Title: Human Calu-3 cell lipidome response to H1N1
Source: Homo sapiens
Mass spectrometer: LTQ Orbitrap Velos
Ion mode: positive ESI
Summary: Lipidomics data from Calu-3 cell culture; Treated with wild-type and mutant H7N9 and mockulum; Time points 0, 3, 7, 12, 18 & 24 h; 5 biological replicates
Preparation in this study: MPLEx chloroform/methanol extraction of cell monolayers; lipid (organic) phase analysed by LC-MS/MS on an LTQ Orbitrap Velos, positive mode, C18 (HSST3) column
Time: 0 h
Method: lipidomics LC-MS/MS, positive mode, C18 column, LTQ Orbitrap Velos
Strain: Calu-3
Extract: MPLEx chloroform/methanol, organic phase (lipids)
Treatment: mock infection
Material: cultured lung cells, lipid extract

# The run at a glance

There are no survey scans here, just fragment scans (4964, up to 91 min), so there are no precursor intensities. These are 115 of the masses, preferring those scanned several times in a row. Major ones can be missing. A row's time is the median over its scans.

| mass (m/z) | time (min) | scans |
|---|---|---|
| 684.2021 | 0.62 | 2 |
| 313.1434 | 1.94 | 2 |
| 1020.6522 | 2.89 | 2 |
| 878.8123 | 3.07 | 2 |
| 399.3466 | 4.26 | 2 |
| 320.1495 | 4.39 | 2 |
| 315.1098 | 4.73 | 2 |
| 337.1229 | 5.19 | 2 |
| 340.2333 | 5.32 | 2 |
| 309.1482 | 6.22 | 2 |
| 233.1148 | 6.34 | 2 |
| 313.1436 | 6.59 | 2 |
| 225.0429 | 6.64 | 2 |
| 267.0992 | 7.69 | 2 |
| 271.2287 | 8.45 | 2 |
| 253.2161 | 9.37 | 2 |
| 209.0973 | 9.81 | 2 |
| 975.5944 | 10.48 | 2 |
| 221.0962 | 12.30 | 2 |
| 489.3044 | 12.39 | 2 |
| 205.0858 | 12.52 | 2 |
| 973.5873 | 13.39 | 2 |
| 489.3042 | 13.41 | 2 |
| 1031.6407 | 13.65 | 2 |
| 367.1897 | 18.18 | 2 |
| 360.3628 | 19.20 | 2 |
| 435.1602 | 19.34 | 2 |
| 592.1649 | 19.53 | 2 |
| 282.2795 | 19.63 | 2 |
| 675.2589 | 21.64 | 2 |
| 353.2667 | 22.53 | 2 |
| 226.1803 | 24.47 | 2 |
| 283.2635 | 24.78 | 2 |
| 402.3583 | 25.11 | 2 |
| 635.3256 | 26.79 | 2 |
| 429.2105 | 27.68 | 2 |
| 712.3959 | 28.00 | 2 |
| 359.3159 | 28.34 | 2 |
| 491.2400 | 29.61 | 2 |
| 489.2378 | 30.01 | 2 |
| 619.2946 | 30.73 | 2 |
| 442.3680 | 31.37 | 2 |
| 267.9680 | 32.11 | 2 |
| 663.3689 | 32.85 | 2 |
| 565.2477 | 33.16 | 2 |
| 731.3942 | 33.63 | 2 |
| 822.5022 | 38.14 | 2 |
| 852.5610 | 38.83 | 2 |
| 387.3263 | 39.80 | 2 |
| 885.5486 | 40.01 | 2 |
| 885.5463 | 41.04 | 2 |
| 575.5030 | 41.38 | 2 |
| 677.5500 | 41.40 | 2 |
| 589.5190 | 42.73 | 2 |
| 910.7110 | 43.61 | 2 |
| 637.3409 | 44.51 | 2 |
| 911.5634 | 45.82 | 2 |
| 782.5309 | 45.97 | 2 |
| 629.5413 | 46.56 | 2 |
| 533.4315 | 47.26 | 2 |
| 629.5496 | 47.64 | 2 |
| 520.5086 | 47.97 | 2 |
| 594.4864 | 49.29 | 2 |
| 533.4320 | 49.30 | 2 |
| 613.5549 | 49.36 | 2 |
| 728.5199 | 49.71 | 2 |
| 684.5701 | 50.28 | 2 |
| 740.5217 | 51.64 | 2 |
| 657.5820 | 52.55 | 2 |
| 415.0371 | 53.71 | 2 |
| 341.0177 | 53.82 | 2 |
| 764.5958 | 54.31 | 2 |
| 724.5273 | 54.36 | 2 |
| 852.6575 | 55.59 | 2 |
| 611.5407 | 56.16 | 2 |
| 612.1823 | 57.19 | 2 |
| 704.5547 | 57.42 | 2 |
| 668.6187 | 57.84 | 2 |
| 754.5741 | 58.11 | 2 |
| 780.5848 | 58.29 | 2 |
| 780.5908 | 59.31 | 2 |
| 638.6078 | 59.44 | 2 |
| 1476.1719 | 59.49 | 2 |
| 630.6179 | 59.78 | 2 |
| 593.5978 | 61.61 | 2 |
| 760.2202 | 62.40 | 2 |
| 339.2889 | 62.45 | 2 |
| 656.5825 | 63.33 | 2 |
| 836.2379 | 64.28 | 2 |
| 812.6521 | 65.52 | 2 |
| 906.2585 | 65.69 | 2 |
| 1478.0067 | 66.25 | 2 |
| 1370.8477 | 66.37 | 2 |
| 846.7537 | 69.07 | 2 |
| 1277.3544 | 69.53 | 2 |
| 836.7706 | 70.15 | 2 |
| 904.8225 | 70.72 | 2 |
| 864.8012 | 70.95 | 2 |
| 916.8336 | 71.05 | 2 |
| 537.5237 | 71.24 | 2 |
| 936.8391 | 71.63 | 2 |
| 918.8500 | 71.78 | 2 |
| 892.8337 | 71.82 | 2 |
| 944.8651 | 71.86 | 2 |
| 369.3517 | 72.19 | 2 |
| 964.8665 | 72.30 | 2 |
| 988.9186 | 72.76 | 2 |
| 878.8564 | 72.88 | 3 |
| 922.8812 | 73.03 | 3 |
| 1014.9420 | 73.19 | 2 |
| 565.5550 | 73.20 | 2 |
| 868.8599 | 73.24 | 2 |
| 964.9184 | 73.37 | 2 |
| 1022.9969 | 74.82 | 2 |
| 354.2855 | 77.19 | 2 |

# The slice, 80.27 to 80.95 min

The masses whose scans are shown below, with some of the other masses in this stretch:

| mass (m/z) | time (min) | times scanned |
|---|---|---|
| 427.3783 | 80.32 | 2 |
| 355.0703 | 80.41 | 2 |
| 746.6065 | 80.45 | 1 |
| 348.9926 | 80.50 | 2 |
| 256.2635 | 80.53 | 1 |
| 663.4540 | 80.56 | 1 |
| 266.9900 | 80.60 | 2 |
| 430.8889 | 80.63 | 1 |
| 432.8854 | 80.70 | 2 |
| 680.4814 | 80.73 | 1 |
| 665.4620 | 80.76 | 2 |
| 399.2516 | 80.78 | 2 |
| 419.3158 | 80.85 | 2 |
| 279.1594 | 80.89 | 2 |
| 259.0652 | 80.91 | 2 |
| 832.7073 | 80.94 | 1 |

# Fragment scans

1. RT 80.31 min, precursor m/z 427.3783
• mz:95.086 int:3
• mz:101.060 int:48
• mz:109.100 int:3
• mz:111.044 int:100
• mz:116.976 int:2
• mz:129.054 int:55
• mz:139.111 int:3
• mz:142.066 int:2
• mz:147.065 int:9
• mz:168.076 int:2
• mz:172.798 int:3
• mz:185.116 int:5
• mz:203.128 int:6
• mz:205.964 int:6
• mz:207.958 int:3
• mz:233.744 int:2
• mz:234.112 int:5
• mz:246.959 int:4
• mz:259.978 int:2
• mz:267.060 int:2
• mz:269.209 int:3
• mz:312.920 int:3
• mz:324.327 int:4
C26H51O4+; most likely C26H50O4 as [M+H]+. No structure assigned. Estimated probability 0.97. Likely class: Fatty Acyls.
Ranked candidates for C26H50O4 [M+H]+:
bis(8-methylnonyl) hexanedioate, CC(C)CCCCCCCOC(=O)CCCCC(=O)OCCCCCCCC(C)C 21%
didecyl hexanedioate, CCCCCCCCCCOC(=O)CCCCC(=O)OCCCCCCCCCC 8%
bis(5-methyl-2-propan-2-ylhexyl) hexanedioate, CC(C)CCC(COC(=O)CCCCC(=O)OCC(CCC(C)C)C(C)C)C(C)C 3%
something else 68%
Peak formulas, by exact mass:
101.060 = C5H9O2+
111.044 = C6H7O2+
129.054 = C6H9O3+
147.065 = C6H11O4+
203.128 = C10H19O4+

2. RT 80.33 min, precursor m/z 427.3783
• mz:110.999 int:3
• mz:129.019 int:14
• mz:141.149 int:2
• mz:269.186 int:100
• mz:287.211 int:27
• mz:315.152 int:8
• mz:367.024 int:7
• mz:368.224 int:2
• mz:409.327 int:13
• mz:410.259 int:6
Ion formula C26H51O4+; adduct and structure open. A better scan would help confirm this. Some main peaks are unassigned, so the spectrum may be mixed.

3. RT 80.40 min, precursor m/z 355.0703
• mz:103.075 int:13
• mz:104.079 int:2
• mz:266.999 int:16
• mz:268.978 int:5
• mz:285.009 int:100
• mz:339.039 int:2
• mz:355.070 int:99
Likely siloxane background ion. Estimated probability 0.95.

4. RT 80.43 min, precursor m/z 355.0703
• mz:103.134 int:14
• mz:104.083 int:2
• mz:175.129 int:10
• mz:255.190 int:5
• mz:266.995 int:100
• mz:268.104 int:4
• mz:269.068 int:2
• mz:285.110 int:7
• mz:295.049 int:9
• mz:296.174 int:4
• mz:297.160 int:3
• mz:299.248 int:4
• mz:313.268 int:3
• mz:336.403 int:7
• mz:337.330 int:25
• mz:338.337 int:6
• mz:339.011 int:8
Likely siloxane background ion. A better scan would help confirm this. Estimated probability 0.93.

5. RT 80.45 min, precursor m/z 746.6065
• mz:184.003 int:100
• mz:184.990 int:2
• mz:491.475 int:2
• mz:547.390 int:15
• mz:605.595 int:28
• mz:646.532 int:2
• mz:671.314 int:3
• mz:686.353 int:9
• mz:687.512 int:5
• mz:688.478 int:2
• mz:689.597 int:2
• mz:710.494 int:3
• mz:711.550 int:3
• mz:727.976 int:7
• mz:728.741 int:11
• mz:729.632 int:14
Ion formula probably C42H85NO7P+.

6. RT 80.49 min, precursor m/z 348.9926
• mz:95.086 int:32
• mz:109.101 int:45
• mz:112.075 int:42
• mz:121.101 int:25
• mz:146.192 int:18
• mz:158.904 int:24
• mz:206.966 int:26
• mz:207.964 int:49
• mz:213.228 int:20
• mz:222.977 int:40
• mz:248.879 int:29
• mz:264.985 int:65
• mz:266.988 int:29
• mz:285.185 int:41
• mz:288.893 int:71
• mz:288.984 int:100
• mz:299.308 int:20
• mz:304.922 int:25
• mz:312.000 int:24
Likely inorganic or metal-containing ion. A better scan would help confirm this. Estimated probability 0.78.

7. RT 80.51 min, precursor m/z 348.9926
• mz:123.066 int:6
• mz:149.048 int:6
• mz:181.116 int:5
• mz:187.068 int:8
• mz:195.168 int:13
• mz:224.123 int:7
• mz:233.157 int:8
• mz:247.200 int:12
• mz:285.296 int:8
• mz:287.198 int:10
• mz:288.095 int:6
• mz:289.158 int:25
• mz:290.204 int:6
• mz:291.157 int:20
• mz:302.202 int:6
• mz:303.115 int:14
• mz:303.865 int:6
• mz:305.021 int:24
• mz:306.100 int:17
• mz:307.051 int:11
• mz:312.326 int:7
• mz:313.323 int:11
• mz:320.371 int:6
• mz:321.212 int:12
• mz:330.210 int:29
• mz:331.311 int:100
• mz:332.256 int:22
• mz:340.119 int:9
Likely inorganic or metal-containing ion. A better scan would help confirm this. Estimated probability 0.78.

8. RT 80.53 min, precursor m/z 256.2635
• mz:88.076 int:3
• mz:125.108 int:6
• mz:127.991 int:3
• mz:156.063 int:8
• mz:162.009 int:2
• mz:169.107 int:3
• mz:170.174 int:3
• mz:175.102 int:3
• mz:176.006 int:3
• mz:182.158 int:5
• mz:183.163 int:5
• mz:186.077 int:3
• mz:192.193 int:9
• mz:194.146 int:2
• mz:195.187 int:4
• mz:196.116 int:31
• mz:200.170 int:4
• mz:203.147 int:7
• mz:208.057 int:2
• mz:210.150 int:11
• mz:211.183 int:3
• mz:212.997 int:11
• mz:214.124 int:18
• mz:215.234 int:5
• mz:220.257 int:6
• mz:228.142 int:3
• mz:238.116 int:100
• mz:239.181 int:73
Ion formula probably C16H34NO+. Some main peaks are unassigned, so the spectrum may be mixed.

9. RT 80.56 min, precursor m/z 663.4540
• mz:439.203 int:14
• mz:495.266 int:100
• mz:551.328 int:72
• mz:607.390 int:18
Likely Tris(2,4-di-tert-butylphenyl)phosphate, CC(C)(C)c1ccc(OP(=O)(Oc2ccc(C(C)(C)C)cc2C(C)(C)C)Oc2ccc(C(C)(C)C)cc2C(C)(C)C)c(C(C)(C)C)c1 (C42H63O4P, [M+H]+). Estimated probability 0.80. Likely class: Organic phosphoric acids and derivatives.
Ranked candidates for C42H63O4P [M+H]+:
Tris(2,4-di-tert-butylphenyl)phosphate, CC(C)(C)c1ccc(OP(=O)(Oc2ccc(C(C)(C)C)cc2C(C)(C)C)Oc2ccc(C(C)(C)C)cc2C(C)(C)C)c(C(C)(C)C)c1 80%
tris(3,5-ditert-butylphenyl) phosphate, CC(C)(C)c1cc(OP(=O)(Oc2cc(C(C)(C)C)cc(C(C)(C)C)c2)Oc2cc(C(C)(C)C)cc(C(C)(C)C)c2)cc(C(C)(C)C)c1 4%
something else 16%
Peak formulas, by exact mass:
439.203 = C26H32O4P+
495.266 = C30H40O4P+ (C12H24 lost)
551.328 = C34H48O4P+ (C8H16 lost)
607.390 = C38H56O4P+ (C4H8 lost)

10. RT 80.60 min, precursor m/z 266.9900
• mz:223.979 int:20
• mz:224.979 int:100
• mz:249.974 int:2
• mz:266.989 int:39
Likely inorganic or metal-containing ion. Estimated probability 0.80.

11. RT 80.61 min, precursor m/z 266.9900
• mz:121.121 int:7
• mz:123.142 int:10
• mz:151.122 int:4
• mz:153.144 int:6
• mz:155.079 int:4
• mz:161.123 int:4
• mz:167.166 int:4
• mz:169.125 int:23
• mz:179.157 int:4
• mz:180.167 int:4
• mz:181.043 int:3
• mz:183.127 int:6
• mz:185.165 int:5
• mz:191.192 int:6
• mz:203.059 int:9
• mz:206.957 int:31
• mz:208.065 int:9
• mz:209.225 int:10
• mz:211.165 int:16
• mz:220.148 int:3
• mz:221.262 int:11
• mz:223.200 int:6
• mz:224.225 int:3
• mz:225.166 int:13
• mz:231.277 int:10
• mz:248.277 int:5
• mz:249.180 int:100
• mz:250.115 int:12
Likely inorganic or metal-containing ion. A better scan would help confirm this. Estimated probability 0.78.

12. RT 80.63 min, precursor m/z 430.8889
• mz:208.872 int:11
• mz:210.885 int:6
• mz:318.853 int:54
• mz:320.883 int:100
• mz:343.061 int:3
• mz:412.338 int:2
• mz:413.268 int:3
Likely inorganic or metal-containing ion. Estimated probability 0.80.

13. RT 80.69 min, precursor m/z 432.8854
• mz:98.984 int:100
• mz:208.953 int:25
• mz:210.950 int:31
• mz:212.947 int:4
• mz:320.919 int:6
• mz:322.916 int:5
Likely inorganic or metal-containing ion. Estimated probability 0.80.

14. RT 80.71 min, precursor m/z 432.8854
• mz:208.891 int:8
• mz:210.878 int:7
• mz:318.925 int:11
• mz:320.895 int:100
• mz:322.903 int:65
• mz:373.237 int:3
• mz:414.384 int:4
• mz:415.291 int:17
Likely inorganic or metal-containing ion. A better scan would help confirm this. Estimated probability 0.78.

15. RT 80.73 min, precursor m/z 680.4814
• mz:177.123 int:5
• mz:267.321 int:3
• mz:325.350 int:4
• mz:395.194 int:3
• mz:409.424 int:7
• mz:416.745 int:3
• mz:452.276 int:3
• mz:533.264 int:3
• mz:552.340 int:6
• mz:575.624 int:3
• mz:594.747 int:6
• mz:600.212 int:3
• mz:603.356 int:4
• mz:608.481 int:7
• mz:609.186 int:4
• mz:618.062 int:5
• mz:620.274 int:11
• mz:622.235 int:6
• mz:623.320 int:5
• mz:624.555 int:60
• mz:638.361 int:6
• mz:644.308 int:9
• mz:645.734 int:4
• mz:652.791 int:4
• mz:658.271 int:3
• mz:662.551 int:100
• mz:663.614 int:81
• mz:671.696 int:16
Ion formula probably C42H67NO4P+. This ion alone may not settle the call. Some main peaks are unassigned, so the spectrum may be mixed.

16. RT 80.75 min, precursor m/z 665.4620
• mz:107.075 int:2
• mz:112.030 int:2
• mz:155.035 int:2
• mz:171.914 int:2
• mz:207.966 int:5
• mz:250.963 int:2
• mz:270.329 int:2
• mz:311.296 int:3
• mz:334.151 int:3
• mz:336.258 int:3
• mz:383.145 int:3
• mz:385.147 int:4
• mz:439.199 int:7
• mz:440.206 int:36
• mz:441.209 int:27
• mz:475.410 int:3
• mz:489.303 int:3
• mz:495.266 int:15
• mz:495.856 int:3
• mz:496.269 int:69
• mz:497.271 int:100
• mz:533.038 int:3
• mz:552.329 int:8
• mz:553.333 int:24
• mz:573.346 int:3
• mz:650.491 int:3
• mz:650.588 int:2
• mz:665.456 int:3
Ion formula probably C42H64O4P+. What was isolated is the M+2 isotope of that ion.

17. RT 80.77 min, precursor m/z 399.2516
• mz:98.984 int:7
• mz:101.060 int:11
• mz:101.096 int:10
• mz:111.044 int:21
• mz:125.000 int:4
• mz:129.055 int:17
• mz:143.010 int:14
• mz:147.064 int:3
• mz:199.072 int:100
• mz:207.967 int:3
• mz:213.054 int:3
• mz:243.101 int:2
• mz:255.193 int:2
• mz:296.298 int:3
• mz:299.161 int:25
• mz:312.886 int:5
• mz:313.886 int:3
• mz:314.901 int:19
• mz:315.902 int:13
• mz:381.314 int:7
Likely Tri(butoxyethyl)phosphate, CCCCOCCOP(=O)(OCCOCCCC)OCCOCCCC or a close isomer (C18H39O7P, [M+H]+). Estimated probability 0.87. Likely class: Organic phosphoric acids and derivatives.
Ranked candidates for C18H39O7P [M+H]+:
Tri(butoxyethyl)phosphate, CCCCOCCOP(=O)(OCCOCCCC)OCCOCCCC 44%
something else 56%
Peak formulas, by exact mass:
98.984 = H4O4P+
101.060 = C5H9O2+
101.096 = C6H13O+
111.044 = C6H7O2+
129.055 = C6H9O3+
143.010 = C2H8O5P+
199.072 = C6H16O5P+
299.161 = C12H28O6P+ (C6H12O lost)

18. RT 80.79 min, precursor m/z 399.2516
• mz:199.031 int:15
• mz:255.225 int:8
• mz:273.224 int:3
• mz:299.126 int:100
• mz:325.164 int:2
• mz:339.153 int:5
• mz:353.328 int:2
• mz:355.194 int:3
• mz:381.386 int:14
Likely Tri(butoxyethyl)phosphate, CCCCOCCOP(=O)(OCCOCCCC)OCCOCCCC (C18H39O7P, [M+H]+). Estimated probability 0.85. Likely class: Organic phosphoric acids and derivatives. A better scan would help confirm this.
Ranked candidates for C18H39O7P [M+H]+:
Tri(butoxyethyl)phosphate, CCCCOCCOP(=O)(OCCOCCCC)OCCOCCCC 85%
something else 15%
Peak formulas, by exact mass:
299.126 = C11H24O7P+ (C7H16 lost)

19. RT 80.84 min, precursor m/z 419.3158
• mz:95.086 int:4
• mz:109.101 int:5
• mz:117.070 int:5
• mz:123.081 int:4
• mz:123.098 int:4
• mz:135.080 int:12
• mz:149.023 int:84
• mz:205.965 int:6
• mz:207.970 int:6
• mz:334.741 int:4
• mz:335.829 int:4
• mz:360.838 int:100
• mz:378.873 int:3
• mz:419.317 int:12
C26H43O4+; most likely C26H42O4 as [M+H]+. No structure assigned.

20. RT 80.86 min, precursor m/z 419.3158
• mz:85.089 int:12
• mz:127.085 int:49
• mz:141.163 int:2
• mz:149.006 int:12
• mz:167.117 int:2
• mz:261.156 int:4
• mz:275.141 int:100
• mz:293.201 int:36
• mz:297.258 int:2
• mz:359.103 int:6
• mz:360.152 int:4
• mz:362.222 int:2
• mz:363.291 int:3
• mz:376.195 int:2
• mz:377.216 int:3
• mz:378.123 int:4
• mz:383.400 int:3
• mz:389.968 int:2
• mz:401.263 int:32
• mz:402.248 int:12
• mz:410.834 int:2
Ion formula probably C26H43O4+. A better scan would help confirm this. Some main peaks are unassigned, so the spectrum may be mixed.

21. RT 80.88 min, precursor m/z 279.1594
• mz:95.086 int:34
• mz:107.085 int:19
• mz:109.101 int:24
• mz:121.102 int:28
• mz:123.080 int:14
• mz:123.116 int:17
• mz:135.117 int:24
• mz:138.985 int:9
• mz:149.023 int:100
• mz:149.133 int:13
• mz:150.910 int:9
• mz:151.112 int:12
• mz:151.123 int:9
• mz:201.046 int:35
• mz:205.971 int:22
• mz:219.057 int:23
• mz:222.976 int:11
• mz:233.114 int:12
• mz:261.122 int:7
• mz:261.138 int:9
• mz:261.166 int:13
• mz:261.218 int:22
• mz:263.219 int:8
C16H23O4+; most likely C16H22O4 as [M+H]+. No structure assigned. Estimated probability 0.96. Likely class: Benzene and substituted derivatives.
Peak formulas, by exact mass:
95.086 = C7H11+ (C9H12O4 lost)
107.085 = C8H11+ (C8H12O4 lost)
109.101 = C8H13+ (C8H10O4 lost)
121.102 = C9H13+ (C7H10O4 lost)
123.080 = C8H11O+ (C8H12O3 lost)
123.116 = C9H15+ (C7H8O4 lost)
135.117 = C10H15+ (C6H8O4 lost)
149.023 = C8H5O3+ (C8H18O lost)
149.133 = C11H17+ (C5H6O4 lost)
151.112 = C10H15O+ (C6H8O3 lost)

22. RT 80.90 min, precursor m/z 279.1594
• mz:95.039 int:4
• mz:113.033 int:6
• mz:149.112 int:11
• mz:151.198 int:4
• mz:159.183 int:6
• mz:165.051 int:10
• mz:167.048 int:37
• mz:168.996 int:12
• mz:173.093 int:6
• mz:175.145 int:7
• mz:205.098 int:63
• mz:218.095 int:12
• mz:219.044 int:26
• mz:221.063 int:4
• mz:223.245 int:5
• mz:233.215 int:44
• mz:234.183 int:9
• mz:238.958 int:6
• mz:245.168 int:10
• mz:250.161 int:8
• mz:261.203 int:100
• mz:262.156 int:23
Ion formula C16H23O4+; adduct and structure open. A better scan would help confirm this. Some main peaks are unassigned, so the spectrum may be mixed.

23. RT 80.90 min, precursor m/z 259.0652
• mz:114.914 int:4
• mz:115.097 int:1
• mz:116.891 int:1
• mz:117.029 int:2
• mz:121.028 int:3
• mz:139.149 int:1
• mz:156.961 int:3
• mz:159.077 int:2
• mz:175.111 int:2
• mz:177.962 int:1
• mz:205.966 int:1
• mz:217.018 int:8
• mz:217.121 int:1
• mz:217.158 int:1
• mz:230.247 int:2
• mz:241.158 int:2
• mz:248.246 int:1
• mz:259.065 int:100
Neutral losses: C3H6 to 217.018. Formula: undetermined. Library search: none.

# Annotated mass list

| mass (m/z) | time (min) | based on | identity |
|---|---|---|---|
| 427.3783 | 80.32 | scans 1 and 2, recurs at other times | probably C26H50O4 [M+H]+ (perhaps background, or a peak's tail) |
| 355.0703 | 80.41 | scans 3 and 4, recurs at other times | probably a siloxane background ion (perhaps background, or a peak's tail) |
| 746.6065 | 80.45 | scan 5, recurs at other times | tentatively C42H85NO7P+ (perhaps background, or a peak's tail) |
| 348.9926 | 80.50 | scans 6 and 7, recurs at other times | probably an inorganic or metal-containing ion (perhaps background, or a peak's tail) |
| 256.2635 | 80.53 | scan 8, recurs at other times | tentatively C16H34NO+ (the spectrum may be mixed) (perhaps background, or a peak's tail) |
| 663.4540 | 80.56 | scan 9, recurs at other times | likely Tris(2,4-di-tert-butylphenyl)phosphate, C42H63O4P [M+H]+, usually a lab contaminant (perhaps background, or a peak's tail) |
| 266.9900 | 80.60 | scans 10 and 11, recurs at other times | probably an inorganic or metal-containing ion (perhaps background, or a peak's tail) |
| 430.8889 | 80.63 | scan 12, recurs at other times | probably an inorganic or metal-containing ion (perhaps background, or a peak's tail) |
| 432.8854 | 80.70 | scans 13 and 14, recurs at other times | probably an inorganic or metal-containing ion (perhaps background, or a peak's tail) |
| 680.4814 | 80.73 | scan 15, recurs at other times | tentatively C42H67NO4P+ (the spectrum may be mixed) (perhaps background, or a peak's tail) |
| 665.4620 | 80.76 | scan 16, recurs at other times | perhaps an isotope peak of C42H64O4P+ (perhaps background, or a peak's tail) |
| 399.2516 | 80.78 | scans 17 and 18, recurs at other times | likely Tri(butoxyethyl)phosphate or an isomer, C18H39O7P [M+H]+, usually a lab contaminant (perhaps background, or a peak's tail) |
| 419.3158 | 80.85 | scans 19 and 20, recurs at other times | probably C26H42O4 [M+H]+ (perhaps background, or a peak's tail) |
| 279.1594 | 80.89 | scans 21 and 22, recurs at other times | probably C16H22O4 [M+H]+ (perhaps background, or a peak's tail) |
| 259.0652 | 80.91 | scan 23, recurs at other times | unknown (perhaps background, or a peak's tail) |
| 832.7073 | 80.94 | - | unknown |